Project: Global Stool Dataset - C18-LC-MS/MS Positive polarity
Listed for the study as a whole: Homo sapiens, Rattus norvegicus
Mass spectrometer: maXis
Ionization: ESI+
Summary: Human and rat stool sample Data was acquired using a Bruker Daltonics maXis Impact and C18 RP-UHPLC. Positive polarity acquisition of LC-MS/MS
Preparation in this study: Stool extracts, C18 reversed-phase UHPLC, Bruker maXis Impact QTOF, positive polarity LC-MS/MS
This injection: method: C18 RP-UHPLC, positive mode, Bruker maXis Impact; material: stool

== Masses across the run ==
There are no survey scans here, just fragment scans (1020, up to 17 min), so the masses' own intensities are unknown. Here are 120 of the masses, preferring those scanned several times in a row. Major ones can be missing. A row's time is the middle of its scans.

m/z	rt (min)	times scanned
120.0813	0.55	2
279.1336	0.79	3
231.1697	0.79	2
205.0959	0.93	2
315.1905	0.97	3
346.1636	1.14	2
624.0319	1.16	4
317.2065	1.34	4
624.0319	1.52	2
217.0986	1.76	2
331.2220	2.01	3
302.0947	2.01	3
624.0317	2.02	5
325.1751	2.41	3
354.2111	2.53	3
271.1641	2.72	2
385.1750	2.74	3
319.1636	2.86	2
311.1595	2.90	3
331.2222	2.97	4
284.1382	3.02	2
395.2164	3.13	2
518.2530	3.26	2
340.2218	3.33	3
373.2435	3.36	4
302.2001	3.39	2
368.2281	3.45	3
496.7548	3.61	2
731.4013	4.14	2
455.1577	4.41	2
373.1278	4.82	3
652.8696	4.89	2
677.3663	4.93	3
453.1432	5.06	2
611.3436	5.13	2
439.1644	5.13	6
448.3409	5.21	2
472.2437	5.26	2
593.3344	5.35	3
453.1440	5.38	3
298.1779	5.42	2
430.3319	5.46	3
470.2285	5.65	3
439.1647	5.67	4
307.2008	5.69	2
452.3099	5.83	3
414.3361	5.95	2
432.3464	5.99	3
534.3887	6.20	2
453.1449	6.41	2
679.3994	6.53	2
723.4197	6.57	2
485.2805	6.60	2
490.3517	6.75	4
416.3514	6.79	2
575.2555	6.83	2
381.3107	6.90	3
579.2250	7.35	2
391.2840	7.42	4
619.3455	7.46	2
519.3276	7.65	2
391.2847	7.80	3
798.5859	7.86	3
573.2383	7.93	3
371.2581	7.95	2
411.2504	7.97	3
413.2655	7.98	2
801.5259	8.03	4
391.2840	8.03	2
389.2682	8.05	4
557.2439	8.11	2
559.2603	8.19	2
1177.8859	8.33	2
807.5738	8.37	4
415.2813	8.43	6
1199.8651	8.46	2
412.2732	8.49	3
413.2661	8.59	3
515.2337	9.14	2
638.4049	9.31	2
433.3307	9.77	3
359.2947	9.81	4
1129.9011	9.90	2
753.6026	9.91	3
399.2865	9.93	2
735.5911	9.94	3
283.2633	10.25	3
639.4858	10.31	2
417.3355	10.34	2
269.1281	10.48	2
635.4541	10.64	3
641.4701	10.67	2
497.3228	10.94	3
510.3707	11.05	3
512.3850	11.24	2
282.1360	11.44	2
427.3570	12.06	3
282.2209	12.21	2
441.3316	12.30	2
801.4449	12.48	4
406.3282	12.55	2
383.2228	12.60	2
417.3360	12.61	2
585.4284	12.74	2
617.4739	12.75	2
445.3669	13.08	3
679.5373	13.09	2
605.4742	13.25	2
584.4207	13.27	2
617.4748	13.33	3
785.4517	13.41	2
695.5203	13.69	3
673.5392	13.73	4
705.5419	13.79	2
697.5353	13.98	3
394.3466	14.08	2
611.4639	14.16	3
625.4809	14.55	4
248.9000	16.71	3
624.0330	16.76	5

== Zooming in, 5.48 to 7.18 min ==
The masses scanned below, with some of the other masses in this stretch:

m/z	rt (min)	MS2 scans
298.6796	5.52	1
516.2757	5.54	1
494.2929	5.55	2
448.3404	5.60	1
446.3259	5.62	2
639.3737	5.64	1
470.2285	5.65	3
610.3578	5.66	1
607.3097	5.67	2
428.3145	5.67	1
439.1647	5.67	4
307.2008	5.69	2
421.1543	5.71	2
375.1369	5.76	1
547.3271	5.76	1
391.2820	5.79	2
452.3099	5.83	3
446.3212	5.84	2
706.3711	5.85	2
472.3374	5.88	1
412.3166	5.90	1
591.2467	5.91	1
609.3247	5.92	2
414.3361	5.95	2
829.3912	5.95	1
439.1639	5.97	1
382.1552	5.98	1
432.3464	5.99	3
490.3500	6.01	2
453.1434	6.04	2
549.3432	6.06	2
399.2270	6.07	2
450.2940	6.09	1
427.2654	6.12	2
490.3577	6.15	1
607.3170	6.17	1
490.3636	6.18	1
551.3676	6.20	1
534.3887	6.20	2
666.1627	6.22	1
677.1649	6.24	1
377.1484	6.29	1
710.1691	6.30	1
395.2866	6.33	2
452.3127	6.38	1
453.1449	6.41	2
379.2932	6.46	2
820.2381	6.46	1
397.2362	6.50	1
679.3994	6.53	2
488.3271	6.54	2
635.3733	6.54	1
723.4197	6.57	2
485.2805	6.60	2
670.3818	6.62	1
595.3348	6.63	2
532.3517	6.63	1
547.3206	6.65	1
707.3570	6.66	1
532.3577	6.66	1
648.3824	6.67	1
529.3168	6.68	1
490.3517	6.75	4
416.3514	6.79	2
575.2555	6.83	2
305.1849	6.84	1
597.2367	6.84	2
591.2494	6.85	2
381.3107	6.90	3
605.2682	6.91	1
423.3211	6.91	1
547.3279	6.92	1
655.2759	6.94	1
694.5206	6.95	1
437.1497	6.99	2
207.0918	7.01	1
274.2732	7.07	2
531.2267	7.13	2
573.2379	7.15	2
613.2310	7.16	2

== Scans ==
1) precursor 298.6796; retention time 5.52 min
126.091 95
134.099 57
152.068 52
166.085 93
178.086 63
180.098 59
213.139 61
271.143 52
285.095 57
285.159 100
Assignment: No confident formula. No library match.

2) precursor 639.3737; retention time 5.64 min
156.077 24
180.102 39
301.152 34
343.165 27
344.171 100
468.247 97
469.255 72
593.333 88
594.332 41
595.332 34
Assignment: Ion C35H51N4O7+, likely [M+H]+ of C35H50N4O7; structure open. Likely class: Tetrapyrroles and derivatives. A better scan would help confirm this.
Peaks: 156.077 C6H10N3O2+; 180.102 C10H14NO2+; 301.152 C14H23NO6+•; 343.165 C19H23N2O4+; 344.171 C19H24N2O4+•; 468.247 C26H34N3O5+ (C9H17NO2 lost); 593.333 C33H45N4O6+ (C2H6O lost)

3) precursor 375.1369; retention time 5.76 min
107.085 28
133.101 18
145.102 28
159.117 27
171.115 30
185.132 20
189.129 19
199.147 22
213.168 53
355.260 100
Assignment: By mass alone: 133.101 C10H13+, 107.085 C8H11+. No confident formula. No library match.

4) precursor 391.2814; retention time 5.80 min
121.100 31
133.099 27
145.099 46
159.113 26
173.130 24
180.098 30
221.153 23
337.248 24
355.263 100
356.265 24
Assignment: By mass alone: 121.100 C9H13+. No confident formula. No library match.

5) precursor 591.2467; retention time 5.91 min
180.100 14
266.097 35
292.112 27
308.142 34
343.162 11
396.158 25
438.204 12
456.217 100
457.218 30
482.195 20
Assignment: Ion C33H36FN2O7+, likely [M+H]+ of C33H35FN2O7; structure open. Likely class: Pyrroles.
Peaks: 308.142 C23H18N+; 343.162 C16H25NO7+•

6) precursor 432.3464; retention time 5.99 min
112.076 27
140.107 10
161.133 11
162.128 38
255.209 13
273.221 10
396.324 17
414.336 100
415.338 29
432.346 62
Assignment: Composition C27H46NO3+; not identified further.
Peaks: 112.076 C6H10NO+; 140.107 C8H14NO+; 161.133 C12H17+; 162.128 C11H16N+; 255.209 C19H27+ (C8H19NO3 lost); 273.221 C19H29O+ (C8H17NO2 lost); 396.324 C27H42NO+ (2 H2O lost); 414.336 C27H44NO2+ (H2O lost); 432.346 precursor

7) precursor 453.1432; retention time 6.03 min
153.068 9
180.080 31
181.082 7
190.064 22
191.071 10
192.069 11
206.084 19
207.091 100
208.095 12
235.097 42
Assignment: Ion C22H22ClN6O3+, likely [M+H]+ of C22H21ClN6O3; structure open.
Candidates for C22H21ClN6O3 [M+H]+, with the chance of each: CC(O)CCc1nc(Cl)c(C(=O)O)n1Cc1ccc(-c2ccccc2-c2nn[nH]n2)cc1 (in silico) 9%; CCCC(O)c1nc(Cl)c(C(=O)O)n1Cc1ccc(-c2ccccc2-c2nn[nH]n2)cc1 (in silico) 3%; other 88%
Peaks: 180.080 C13H10N+; 190.064 C14H8N+; 192.069 C12H13Cl+•; 206.084 C14H10N2+•; 207.091 C14H11N2+; 235.097 C14H11N4+

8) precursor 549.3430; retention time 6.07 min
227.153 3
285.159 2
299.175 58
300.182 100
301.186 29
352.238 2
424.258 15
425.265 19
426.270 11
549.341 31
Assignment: Ion C32H45N4O4+, likely [M+H]+ of C32H44N4O4; structure open. Likely class: Tetrapyrroles and derivatives. A better scan would help confirm this.
Peaks: 299.175 C18H23N2O2+; 300.182 C18H24N2O2+•; 424.258 C25H34N3O3+ (C7H11NO lost); 425.265 C25H35N3O3+•; 549.341 precursor

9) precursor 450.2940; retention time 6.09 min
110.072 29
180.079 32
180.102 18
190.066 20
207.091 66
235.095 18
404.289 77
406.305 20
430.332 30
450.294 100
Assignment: Neutral losses: CO2 to 406.305, CH2O2 to 404.289. No confident formula. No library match.

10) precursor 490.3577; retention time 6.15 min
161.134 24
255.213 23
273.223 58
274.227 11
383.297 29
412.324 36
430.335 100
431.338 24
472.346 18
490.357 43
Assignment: Neutral losses: H2O to 472.346, C2H4O2 to 430.335. No confident formula. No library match.

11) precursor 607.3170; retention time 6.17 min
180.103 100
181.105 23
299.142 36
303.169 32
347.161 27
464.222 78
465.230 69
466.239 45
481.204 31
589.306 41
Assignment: Neutral losses: H2O to 589.306. No confident formula. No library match.

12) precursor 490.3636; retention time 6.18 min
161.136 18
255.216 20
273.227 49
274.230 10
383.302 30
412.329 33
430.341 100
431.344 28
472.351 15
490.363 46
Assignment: Neutral losses: H2O to 472.351, C2H4O2 to 430.341. No confident formula. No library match.

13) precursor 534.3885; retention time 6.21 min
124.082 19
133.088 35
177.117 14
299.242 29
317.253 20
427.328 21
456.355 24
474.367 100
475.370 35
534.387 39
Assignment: Neutral losses: C2H4O2 to 474.367. No confident formula. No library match.

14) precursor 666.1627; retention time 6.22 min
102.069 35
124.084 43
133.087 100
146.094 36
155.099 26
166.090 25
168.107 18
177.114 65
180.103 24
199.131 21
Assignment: No confident formula. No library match.

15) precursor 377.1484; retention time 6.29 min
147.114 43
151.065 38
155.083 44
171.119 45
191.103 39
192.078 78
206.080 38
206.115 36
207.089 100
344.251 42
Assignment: No confident formula. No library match.

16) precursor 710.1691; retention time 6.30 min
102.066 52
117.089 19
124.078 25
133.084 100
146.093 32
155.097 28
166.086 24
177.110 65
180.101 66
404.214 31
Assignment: By mass alone: 166.086 C9H12NO2+, 102.066 C3H8N3O+. No confident formula. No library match.

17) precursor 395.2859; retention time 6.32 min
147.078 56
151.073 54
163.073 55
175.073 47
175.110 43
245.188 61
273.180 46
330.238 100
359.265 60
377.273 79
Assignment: Neutral losses: 2 H2O to 359.265. No confident formula. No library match.

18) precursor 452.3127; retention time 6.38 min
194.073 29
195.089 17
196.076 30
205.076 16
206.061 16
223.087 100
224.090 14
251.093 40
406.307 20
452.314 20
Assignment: Tentative composition C24H42N3O5+. A better scan would help confirm this.

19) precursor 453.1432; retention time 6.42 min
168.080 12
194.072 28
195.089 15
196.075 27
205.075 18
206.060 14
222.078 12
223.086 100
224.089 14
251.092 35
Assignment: Ion C22H22ClN6O3+, likely [M+H]+ of C22H21ClN6O3; structure open. Likely class: Benzene and substituted derivatives.
Candidates for C22H21ClN6O3 [M+H]+, with the chance of each: CCCCc1nc(Cl)c(C(=O)O)n1Cc1ccc(-c2ccccc2-c2nn[nH]n2)c(O)c1 (in silico) 9%; CCCCc1nc(Cl)c(C(=O)O)n1Cc1ccc(-c2ccc(O)cc2-c2nn[nH]n2)cc1 8%; CCCCc1nc(Cl)c(C(=O)O)n1Cc1ccc(-c2cc(O)ccc2-c2nn[nH]n2)cc1 (in silico) 4%; other 79%
Peaks: 168.080 C12H10N+; 194.072 C11H13ClN+; 196.075 C13H10NO+; 205.075 C14H9N2+; 206.060 C14H8NO+; 222.078 C11H13ClN3+; 223.086 C14H11N2O+; 251.092 C14H11N4O+

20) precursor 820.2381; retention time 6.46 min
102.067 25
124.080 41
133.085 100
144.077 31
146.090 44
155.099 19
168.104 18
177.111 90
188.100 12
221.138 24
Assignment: No confident formula. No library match.

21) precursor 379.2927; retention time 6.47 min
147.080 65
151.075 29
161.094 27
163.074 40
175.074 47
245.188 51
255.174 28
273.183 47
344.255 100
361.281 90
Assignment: Tentative composition C22H39N2O3+.

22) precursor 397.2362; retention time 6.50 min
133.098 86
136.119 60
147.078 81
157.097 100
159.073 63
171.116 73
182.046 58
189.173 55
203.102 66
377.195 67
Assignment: Tentative composition C25H33O4+. Much of the strong signal is not assigned to this ion.

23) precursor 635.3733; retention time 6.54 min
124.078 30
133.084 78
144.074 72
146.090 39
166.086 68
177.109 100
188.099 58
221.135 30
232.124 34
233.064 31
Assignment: By mass alone: 166.086 C9H12NO2+. No confident formula. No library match.

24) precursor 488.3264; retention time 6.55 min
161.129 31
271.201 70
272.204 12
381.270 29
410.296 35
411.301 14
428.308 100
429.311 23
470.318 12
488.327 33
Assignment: No confident formula. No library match.

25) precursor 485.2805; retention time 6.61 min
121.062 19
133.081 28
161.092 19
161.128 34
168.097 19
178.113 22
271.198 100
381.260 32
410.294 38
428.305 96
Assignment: By mass alone: 161.128 C7H17N2O2+, 161.092 C6H13N2O3+. No confident formula. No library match.

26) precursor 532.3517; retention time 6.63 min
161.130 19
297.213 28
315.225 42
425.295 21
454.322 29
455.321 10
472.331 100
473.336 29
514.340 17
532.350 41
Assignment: Neutral losses: H2O to 514.340, C2H4O2 to 472.331. No confident formula. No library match.

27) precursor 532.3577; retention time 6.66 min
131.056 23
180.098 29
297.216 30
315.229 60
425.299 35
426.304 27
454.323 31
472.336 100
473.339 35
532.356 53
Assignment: Neutral losses: C2H4O2 to 472.336. No confident formula. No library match.

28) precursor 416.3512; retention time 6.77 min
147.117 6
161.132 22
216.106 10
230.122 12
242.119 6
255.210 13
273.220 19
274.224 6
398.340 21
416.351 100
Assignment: Tentatively Tomatidine, CC1CCC2(NC1)OC1CC3C4CCC5CC(O)CCC5(C)C4CCC3(C)C1C2C (C27H45NO2, [M+H]+). Likely class: Steroids and steroid derivatives.
Candidates for C27H45NO2 [M+H]+, with the chance of each: Tomatidine, CC1CCC2(NC1)OC1CC3C4CCC5CC(O)CCC5(C)C4CCC3(C)C1C2C 56%; C=C(CN)CCC1OC2CC3C4CCC5CC(O)CCC5(C)C4CCC3(C)C2C1C 7%; Teinemine, CC1CCC(C(C)C2C(O)CC3C4CC=C5CC(O)CCC5(C)C4CCC32C)NC1 5%; other 32%
Peaks: 161.132 C12H17+; 255.210 C19H27+ (C8H19NO2 lost); 273.220 C19H29O+ (C8H17NO lost); 398.340 C27H44NO+ (H2O lost); 416.351 precursor

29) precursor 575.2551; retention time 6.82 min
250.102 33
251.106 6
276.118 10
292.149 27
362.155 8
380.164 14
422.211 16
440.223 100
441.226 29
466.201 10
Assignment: Tentative: para-Hydroxyatorvastatin (C33H35FN2O6, [M+H]+), CC(C)c1c(C(=O)Nc2ccc(O)cc2)c(-c2ccccc2)c(-c2ccc(F)cc2)n1CCC(O)CC(O)CC(=O)O, or a close isomer. Ambiguous: ortho-Hydroxyatorvastatin (CC(C)c1c(C(=O)Nc2ccccc2O)c(-c2ccccc2)c(-c2ccc(F)cc2)n1CCC(O)CC(O)CC(=O)O) fits too.
Peaks: 250.102 C17H13FN+; 276.118 C19H15FN+; 292.149 C20H19FN+; 362.155 C23H21FNO2+; 440.223 C26H31FNO4+ (C7H5NO2 lost)

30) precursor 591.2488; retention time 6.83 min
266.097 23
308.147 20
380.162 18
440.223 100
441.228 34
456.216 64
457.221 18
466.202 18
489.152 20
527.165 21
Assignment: Ion C33H36FN2O7+, likely [M+H]+ of C33H35FN2O7; structure open.
Candidates for C33H35FN2O7 [M+H]+, with the chance of each: CC(C)c1c(C(=O)Nc2ccc(O)cc2O)c(-c2ccccc2)c(-c2ccc(F)cc2)n1CCC(O)CC(O)CC(=O)O 7%; CC(C)c1c(C(=O)Nc2ccc(O)cc2)c(-c2ccccc2)c(-c2ccc(F)c(O)c2)n1CCC(O)CC(O)CC(=O)O (in silico) 4%; CC(C)c1c(C(=O)Nc2ccc(O)cc2)c(-c2ccccc2O)c(-c2ccc(F)cc2)n1CCC(O)CC(O)CC(=O)O (in silico) 3%; other 86%
Peaks: 266.097 C17H13FNO+; 308.147 C16H22NO5+; 380.162 C26H22NO2+; 440.223 C26H31FNO4+ (C7H5NO3 lost); 466.202 C27H29FNO5+ (C6H7NO2 lost)

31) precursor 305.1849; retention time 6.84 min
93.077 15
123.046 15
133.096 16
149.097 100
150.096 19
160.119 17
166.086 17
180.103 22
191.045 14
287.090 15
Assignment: Tentative composition C17H25N2O3+. A better scan would help confirm this. Much of the strong signal is not assigned to this ion.

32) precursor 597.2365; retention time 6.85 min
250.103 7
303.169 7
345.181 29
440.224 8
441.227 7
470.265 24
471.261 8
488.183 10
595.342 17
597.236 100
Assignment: Comes out with scan 29, and together they fit one molecule, C33H35FN2O6, as [M+H]+ there and [M+Na]+ here. Likely para-Hydroxyatorvastatin, CC(C)c1c(C(=O)Nc2ccc(O)cc2)c(-c2ccccc2)c(-c2ccc(F)cc2)n1CCC(O)CC(O)CC(=O)O (C33H35FN2O6, [M+Na]+). Likely class: Pyrroles. This ion alone may not settle the call.
Peaks: 250.103 C17H13FN+; 471.261 C30H35N2O3+ (C3FNaO3 lost); 597.236 precursor

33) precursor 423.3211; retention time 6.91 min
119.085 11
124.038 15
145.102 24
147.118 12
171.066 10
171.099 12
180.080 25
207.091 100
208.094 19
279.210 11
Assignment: Tentative composition C24H43N2O4+. This ion alone may not settle the call.

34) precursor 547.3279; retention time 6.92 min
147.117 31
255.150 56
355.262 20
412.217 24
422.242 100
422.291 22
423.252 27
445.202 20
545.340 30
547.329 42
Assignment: Tentative composition C32H43N4O4+. Likely class: Tetrapyrroles and derivatives. A better scan would help confirm this.
Peaks: 147.117 C11H15+; 355.262 C24H35O2+ (C8H8N4O2 lost); 422.242 C25H32N3O3+ (C7H11NO lost); 422.291 C27H38N2O2+•; 423.252 C27H35O4+ (C5H8N4 lost); 547.329 precursor

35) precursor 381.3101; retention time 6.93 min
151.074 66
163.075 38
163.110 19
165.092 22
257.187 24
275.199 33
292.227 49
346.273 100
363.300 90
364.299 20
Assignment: Tentative composition C22H41N2O3+.
Peaks: 151.074 C9H11O2+; 163.075 C10H11O2+; 292.227 C18H30NO2+ (C4H11NO lost); 346.273 C22H36NO2+ (H2O + NH3 lost); 363.300 C22H39N2O2+ (H2O lost)

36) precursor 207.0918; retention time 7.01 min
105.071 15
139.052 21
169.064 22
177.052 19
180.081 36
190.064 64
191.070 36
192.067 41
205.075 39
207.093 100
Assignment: Neutral losses: HCN to 180.081. No confident formula. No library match.

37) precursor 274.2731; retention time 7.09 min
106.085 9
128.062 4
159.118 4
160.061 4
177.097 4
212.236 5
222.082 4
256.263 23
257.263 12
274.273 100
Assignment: Tentative composition C16H36NO2+.

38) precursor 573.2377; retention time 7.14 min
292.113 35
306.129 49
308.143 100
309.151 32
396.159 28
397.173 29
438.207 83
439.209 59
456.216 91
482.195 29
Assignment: Tentative composition C33H34FN2O6+. Likely class: Pyrroles. A better scan would help confirm this.
Peaks: 292.113 C19H15FNO+; 306.129 C20H17FNO+; 397.173 C22H25N2O5+ (C11H9FO lost); 439.209 C26H31O6+ (C7H3FN2 lost)

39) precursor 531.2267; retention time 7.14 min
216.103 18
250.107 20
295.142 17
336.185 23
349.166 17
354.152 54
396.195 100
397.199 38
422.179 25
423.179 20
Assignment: No confident formula. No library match.

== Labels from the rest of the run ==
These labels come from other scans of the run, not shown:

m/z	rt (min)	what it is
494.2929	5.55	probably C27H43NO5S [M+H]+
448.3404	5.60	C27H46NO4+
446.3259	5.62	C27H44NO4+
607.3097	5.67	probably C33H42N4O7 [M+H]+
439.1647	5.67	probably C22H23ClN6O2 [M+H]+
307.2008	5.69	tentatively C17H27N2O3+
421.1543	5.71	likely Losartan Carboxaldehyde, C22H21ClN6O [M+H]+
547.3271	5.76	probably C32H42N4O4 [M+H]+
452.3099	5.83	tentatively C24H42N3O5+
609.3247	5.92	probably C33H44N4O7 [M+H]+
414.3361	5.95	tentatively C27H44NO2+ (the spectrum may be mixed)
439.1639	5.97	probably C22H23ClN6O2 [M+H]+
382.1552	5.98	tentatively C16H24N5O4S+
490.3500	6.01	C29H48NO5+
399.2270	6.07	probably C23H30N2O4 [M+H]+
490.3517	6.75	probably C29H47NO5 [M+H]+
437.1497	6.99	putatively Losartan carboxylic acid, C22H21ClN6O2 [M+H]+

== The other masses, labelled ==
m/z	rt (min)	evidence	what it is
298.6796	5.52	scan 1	no label
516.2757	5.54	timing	probably [M+Na]+ of the molecule that gives 494.2929 (C27H43NO5S)
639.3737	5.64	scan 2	probably C35H50N4O7 [M+H]+
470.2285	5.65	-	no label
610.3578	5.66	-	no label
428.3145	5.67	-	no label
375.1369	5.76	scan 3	no label
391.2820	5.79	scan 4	no label
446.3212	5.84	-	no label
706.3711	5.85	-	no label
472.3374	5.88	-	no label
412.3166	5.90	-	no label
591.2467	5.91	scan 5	probably C33H35FN2O7 [M+H]+
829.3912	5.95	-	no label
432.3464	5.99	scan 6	C27H46NO3+
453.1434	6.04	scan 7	probably C22H21ClN6O3 [M+H]+
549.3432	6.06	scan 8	probably C32H44N4O4 [M+H]+
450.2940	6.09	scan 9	no label
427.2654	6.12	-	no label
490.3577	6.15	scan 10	no label
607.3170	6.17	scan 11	no label
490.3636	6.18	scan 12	no label
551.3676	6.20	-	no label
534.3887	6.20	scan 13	no label
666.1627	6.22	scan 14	no label
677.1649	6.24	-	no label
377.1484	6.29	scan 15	no label
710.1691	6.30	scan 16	no label
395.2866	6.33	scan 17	no label
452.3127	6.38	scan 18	tentatively C24H42N3O5+
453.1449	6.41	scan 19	probably C22H21ClN6O3 [M+H]+
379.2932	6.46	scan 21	tentatively C22H39N2O3+
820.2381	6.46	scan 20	no label
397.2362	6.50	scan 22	tentatively C25H33O4+ (the spectrum may be mixed)
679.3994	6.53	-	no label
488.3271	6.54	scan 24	no label
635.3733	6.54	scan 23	no label
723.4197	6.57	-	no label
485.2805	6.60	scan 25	no label
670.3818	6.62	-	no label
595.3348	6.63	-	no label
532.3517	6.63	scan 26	no label
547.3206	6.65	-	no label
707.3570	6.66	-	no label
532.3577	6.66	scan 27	no label
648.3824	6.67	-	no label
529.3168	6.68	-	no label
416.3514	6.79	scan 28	tentatively Tomatidine, C27H45NO2 [M+H]+
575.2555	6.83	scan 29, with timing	probably [M+H]+ of the molecule that gives 597.2367 (likely para-Hydroxyatorvastatin)
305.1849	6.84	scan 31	tentatively C17H25N2O3+ (the spectrum may be mixed)
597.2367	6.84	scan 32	likely para-Hydroxyatorvastatin, C33H35FN2O6 [M+Na]+
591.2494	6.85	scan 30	probably C33H35FN2O7 [M+H]+
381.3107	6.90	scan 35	tentatively C22H41N2O3+
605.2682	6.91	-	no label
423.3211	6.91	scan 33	tentatively C24H43N2O4+
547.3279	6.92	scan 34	tentatively C32H43N4O4+
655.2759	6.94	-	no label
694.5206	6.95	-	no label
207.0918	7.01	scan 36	no label
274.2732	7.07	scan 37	tentatively C16H36NO2+
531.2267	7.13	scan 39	no label
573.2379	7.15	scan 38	tentatively C33H34FN2O6+
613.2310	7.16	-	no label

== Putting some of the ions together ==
- At 5.55 min, 2 masses probably come from one molecule, C27H43NO5S: 494.2929 [M+H]+ and 516.2757 [M+Na]+.
- At 6.84 min, 2 masses probably come from one molecule, likely para-Hydroxyatorvastatin (C33H35FN2O6): 597.2367 [M+Na]+ and 575.2555 [M+H]+.